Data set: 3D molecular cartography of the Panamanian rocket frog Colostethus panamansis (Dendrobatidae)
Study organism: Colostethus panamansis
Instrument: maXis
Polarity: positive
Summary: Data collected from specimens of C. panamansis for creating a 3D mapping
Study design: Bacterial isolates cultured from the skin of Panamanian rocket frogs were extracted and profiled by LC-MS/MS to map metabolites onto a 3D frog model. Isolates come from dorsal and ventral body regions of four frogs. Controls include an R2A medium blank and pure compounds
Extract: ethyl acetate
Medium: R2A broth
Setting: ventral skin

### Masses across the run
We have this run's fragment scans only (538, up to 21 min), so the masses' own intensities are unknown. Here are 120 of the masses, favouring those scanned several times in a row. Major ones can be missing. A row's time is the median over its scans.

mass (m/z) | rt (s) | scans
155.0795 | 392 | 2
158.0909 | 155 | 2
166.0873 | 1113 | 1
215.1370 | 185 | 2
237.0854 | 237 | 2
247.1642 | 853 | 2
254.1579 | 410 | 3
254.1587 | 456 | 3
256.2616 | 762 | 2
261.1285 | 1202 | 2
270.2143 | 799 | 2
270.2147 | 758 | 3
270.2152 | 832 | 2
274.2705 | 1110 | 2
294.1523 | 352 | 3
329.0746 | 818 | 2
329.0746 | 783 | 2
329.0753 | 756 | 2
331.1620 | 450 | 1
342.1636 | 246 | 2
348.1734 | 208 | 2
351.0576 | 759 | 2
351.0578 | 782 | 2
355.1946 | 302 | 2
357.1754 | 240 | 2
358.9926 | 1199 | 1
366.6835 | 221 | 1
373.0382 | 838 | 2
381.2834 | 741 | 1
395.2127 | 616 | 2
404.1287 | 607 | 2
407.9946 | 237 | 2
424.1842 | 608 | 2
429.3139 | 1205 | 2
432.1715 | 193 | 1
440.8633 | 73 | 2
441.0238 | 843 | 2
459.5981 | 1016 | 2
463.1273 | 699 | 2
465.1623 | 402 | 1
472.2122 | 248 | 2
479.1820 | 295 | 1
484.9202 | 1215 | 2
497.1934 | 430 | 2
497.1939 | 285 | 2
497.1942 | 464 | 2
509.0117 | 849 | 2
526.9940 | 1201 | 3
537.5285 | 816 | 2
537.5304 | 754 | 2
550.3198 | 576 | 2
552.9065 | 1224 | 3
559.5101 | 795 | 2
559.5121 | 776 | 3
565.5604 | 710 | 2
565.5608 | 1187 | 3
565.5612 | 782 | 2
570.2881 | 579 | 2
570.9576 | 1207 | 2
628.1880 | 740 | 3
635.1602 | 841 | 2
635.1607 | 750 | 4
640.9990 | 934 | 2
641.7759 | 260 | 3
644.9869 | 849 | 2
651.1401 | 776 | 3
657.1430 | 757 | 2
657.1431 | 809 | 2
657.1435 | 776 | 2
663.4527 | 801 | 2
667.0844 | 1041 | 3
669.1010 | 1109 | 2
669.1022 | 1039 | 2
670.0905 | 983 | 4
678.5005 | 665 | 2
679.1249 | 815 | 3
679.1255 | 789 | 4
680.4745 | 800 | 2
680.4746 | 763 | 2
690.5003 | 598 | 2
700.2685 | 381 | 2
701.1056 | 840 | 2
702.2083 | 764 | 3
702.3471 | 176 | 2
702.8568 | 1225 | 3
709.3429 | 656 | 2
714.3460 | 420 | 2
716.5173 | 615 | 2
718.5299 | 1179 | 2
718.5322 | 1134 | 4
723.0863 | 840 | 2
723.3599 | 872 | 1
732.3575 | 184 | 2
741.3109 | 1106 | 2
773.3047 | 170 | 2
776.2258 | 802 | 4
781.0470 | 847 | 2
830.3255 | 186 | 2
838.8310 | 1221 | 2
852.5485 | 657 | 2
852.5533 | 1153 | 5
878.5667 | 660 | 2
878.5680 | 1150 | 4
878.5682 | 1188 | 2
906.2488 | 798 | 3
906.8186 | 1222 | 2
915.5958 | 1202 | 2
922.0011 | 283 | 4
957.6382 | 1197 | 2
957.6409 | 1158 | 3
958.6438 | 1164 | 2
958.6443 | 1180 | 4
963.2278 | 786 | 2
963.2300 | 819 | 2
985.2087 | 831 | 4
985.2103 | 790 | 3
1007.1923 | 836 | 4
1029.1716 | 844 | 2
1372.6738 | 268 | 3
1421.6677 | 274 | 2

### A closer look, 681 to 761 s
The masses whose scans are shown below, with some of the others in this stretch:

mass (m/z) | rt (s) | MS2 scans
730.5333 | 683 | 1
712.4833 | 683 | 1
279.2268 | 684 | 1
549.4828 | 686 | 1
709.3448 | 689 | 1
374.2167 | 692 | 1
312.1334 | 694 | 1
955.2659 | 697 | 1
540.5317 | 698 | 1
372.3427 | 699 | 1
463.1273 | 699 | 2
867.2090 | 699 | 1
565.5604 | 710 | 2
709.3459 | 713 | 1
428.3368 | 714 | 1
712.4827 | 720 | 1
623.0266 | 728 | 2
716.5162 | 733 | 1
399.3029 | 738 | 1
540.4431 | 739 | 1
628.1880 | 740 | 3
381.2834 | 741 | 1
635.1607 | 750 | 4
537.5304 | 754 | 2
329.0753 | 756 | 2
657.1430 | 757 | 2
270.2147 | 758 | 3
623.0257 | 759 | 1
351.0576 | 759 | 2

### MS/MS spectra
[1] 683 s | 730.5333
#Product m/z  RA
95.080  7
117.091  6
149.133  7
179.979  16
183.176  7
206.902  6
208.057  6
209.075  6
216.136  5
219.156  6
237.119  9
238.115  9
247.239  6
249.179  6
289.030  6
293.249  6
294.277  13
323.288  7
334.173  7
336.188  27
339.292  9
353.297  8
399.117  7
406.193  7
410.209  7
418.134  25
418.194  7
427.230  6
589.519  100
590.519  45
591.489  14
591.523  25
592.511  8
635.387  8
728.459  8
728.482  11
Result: Best ion formula, uncertain: C40H77NO8P+.
Peak assignments:
- 117.091: C6H13O2+
- 149.133: C11H17+
- 183.176: C12H23O+
- 216.136: C14H18NO+
- 293.249: C19H33O2+
- 294.277: C19H36NO+
- 418.194: C19H33NO7P+
- 589.519: C38H69O4+

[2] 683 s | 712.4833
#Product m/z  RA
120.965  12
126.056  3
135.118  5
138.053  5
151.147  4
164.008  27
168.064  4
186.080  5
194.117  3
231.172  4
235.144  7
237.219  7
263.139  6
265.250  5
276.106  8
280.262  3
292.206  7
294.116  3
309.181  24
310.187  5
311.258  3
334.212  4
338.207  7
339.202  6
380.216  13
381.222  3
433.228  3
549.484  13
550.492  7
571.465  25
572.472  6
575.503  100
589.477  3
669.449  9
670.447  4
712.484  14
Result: Likely formula C37H72NO8P ([M+Na]+, ion C37H72NNaO8P+).
Peak assignments:
- 135.118: C10H15+
- 164.008: C2H8NNaO4P+
- 575.503: C35H68NaO4+
- 669.449: C35H67NaO8P+ (loss of C2H5N)
- 670.447: C34H66NNaO8P+ (loss of C3H6)
- 712.484: C37H72NNaO8P+ (precursor)

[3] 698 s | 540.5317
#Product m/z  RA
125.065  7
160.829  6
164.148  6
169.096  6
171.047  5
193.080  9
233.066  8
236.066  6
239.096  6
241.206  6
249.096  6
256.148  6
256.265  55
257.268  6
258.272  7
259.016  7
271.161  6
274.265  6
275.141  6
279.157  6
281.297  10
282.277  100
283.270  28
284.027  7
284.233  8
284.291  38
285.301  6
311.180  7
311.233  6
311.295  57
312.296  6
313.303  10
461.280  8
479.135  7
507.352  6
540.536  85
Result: Best ion formula, uncertain: C34H70NO3+. This scan alone may not settle the call.
Peak assignments:
- 256.265: C16H34NO+
- 282.277: C18H36NO+
- 311.295: C20H39O2+
- 540.536: C34H70NO3+ (precursor)

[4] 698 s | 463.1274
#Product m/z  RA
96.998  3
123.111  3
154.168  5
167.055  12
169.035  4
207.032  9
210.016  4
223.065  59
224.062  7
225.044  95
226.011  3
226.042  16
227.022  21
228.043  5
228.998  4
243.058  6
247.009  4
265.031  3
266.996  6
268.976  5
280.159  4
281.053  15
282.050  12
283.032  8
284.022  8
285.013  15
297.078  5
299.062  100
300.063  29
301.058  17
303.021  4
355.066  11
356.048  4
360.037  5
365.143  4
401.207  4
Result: No formula scored well. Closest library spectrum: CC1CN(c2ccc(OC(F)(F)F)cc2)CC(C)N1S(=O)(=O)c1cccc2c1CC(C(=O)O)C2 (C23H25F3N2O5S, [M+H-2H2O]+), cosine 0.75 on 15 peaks; too weak to name it.

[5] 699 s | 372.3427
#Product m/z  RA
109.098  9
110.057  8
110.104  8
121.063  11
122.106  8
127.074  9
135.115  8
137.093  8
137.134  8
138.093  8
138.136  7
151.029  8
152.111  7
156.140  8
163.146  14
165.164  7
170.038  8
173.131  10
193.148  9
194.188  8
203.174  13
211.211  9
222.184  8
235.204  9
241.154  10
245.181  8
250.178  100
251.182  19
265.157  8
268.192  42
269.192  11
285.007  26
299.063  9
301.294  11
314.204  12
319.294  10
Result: Low-mass fragments fit 156.140 C9H18NO+, 138.093 C8H12NO+, 137.134 C10H17+. No formula scored well. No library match.

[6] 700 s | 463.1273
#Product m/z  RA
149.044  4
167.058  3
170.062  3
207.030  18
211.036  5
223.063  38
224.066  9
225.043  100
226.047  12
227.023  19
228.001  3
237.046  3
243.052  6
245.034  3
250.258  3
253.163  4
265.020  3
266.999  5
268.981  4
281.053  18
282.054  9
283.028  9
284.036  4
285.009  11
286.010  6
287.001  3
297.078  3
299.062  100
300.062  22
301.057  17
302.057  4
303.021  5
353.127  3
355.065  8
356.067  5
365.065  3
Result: No formula scored well. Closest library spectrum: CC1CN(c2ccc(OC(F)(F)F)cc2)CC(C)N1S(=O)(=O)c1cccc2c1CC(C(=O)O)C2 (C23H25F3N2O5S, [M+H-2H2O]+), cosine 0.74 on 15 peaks; too weak to name it.

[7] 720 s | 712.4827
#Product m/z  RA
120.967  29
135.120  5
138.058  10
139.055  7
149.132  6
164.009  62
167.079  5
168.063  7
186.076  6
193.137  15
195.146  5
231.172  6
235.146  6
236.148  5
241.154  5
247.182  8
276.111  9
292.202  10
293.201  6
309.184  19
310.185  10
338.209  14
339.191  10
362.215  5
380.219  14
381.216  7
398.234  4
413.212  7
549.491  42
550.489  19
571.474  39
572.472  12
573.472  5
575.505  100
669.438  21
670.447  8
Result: Likely formula C37H72NO8P ([M+Na]+, ion C37H72NNaO8P+).
Peak assignments:
- 120.967: C2H2O4P+
- 139.055: C11H7+
- 168.063: C6H11NNaO3+
- 186.076: C8H12NO4+
- 236.148: C10H22NO5+
- 398.234: C17H37NO7P+
- 571.474: C35H64NaO4+
- 575.505: C35H68NaO4+
- 670.447: C34H66NNaO8P+ (loss of C3H6)

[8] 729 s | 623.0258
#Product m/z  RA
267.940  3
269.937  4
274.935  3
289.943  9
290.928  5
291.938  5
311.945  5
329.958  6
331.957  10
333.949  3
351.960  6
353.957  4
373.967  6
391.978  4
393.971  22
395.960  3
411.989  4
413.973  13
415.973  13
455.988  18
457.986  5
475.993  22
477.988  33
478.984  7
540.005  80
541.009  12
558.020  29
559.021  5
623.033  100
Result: Likely inorganic or metal-containing ion. This scan alone may not settle the call.

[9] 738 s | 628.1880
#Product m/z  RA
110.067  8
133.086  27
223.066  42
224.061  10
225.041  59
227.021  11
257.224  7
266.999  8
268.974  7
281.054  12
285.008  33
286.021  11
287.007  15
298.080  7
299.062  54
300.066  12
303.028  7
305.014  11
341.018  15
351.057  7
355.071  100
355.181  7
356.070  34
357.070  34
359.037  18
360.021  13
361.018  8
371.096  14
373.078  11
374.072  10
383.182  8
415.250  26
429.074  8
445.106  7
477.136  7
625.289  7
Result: No formula scored well. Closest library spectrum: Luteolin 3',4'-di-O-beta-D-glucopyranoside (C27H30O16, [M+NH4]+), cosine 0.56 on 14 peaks; too weak to name it.

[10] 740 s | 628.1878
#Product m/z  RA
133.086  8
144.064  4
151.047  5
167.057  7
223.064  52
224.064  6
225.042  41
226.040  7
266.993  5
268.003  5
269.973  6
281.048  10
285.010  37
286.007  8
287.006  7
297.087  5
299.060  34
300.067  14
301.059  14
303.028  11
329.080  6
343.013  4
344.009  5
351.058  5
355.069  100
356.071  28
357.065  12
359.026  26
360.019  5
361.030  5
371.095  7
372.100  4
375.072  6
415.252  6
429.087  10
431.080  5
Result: Likely siloxane background ion.

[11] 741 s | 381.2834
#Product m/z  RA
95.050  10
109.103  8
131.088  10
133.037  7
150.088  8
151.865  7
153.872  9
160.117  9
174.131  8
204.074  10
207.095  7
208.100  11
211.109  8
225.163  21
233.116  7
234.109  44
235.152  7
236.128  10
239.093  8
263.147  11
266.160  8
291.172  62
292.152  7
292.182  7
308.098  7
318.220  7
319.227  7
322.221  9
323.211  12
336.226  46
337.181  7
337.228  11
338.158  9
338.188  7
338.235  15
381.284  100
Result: Mass differences fit C2H7N to 336.226. Low-mass fragments fit 109.103 C8H13+. No formula scored well. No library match.

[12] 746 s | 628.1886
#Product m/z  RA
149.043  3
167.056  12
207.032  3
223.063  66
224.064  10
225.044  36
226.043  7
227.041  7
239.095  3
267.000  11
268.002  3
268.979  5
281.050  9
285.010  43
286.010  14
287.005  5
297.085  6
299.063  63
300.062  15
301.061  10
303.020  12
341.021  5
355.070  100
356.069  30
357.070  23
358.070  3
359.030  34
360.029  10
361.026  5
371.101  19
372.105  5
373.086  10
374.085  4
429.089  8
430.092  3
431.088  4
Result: Likely siloxane background ion.

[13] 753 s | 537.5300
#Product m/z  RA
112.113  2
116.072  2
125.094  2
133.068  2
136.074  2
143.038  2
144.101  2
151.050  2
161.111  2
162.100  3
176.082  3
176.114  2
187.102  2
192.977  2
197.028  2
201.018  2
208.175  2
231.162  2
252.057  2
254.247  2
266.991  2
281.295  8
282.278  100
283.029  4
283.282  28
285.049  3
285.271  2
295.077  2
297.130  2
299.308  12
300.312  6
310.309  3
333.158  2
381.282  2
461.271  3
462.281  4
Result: [M+H]+ of C34H68N2O2; a weak lead is N-[2-(hexadecanoylamino)ethyl]hexadecanamide, CCCCCCCCCCCCCCCC(=O)NCCNC(=O)CCCCCCCCCCCCCCC or something close to it.
Peak assignments:
- 281.295: C18H37N2+
- 282.278: C18H36NO+
- 299.308: C18H39N2O+

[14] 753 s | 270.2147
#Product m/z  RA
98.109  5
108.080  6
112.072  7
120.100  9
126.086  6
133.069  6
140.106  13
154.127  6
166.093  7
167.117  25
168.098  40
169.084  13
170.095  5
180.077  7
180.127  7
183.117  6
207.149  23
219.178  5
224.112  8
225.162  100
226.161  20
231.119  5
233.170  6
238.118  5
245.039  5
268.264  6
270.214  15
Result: Likely formula C14H27N3O2 ([M+H]+, ion C14H28N3O2+). This scan alone may not settle the call.
Peak assignments:
- 108.080: C7H10N+
- 140.106: C8H14NO+
- 167.117: C9H15N2O+
- 207.149: C12H19N2O+
- 225.162: C12H21N2O2+ (loss of C2H7N)

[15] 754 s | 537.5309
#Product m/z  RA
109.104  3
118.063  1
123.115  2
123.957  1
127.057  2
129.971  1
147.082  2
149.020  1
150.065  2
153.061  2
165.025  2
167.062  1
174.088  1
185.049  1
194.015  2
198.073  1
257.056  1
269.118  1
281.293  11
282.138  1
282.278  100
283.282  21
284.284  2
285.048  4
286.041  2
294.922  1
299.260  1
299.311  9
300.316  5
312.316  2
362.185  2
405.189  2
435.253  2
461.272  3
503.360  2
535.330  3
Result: [M+H]+ of C34H68N2O2; a weak lead is N-[2-(hexadecanoylamino)ethyl]hexadecanamide, CCCCCCCCCCCCCCCC(=O)NCCNC(=O)CCCCCCCCCCCCCCC or something close to it. Class: Fatty Acyls.
Peak assignments:
- 281.293: C18H37N2+
- 282.278: C18H36NO+

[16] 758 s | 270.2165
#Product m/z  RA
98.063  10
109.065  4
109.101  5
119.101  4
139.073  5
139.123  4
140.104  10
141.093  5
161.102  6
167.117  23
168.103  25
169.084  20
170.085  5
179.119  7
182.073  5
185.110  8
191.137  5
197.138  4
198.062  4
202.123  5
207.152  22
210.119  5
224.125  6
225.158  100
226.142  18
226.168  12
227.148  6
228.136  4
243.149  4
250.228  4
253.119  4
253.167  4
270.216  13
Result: Best ion formula, uncertain: C14H28N3O2+.
Peak assignments:
- 109.101: C8H13+
- 167.117: C9H15N2O+
- 168.103: C9H14NO2+
- 225.158: C12H21N2O2+ (loss of C2H7N)
- 270.216: C14H28N3O2+ (precursor)

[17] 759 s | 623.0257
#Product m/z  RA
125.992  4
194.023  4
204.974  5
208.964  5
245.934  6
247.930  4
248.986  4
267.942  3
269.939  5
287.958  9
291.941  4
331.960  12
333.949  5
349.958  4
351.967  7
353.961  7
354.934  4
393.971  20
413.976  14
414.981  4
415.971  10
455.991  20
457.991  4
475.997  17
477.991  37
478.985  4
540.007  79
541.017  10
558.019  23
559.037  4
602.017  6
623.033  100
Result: Likely inorganic or metal-containing ion. This scan alone may not settle the call.

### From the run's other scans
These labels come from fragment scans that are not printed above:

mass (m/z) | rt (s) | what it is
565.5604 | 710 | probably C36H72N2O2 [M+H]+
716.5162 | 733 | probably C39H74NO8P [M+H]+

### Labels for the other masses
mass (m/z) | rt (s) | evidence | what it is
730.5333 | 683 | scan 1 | tentatively C40H77NO8P+
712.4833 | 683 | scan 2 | probably C37H72NO8P [M+Na]+
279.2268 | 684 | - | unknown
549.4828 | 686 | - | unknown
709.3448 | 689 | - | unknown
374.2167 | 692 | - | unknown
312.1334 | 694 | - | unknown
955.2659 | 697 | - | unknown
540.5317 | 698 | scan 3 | tentatively C34H70NO3+
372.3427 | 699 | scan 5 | unknown
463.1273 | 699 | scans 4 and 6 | unknown
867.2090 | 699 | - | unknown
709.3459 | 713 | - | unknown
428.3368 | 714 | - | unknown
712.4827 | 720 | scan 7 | probably C37H72NO8P [M+Na]+
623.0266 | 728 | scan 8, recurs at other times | probably an inorganic or metal-containing ion (perhaps background, or a peak's tail)
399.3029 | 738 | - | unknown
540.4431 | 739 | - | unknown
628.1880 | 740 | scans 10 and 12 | probably a siloxane background ion
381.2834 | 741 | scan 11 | unknown
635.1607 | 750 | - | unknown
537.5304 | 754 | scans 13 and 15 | tentatively N-[2-(hexadecanoylamino)ethyl]hexadecanamide or an isomer, C34H68N2O2 [M+H]+, usually a lab contaminant
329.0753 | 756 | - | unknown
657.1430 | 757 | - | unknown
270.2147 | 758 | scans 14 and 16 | probably C14H27N3O2 [M+H]+
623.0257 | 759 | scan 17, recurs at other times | probably an inorganic or metal-containing ion (perhaps background, or a peak's tail)
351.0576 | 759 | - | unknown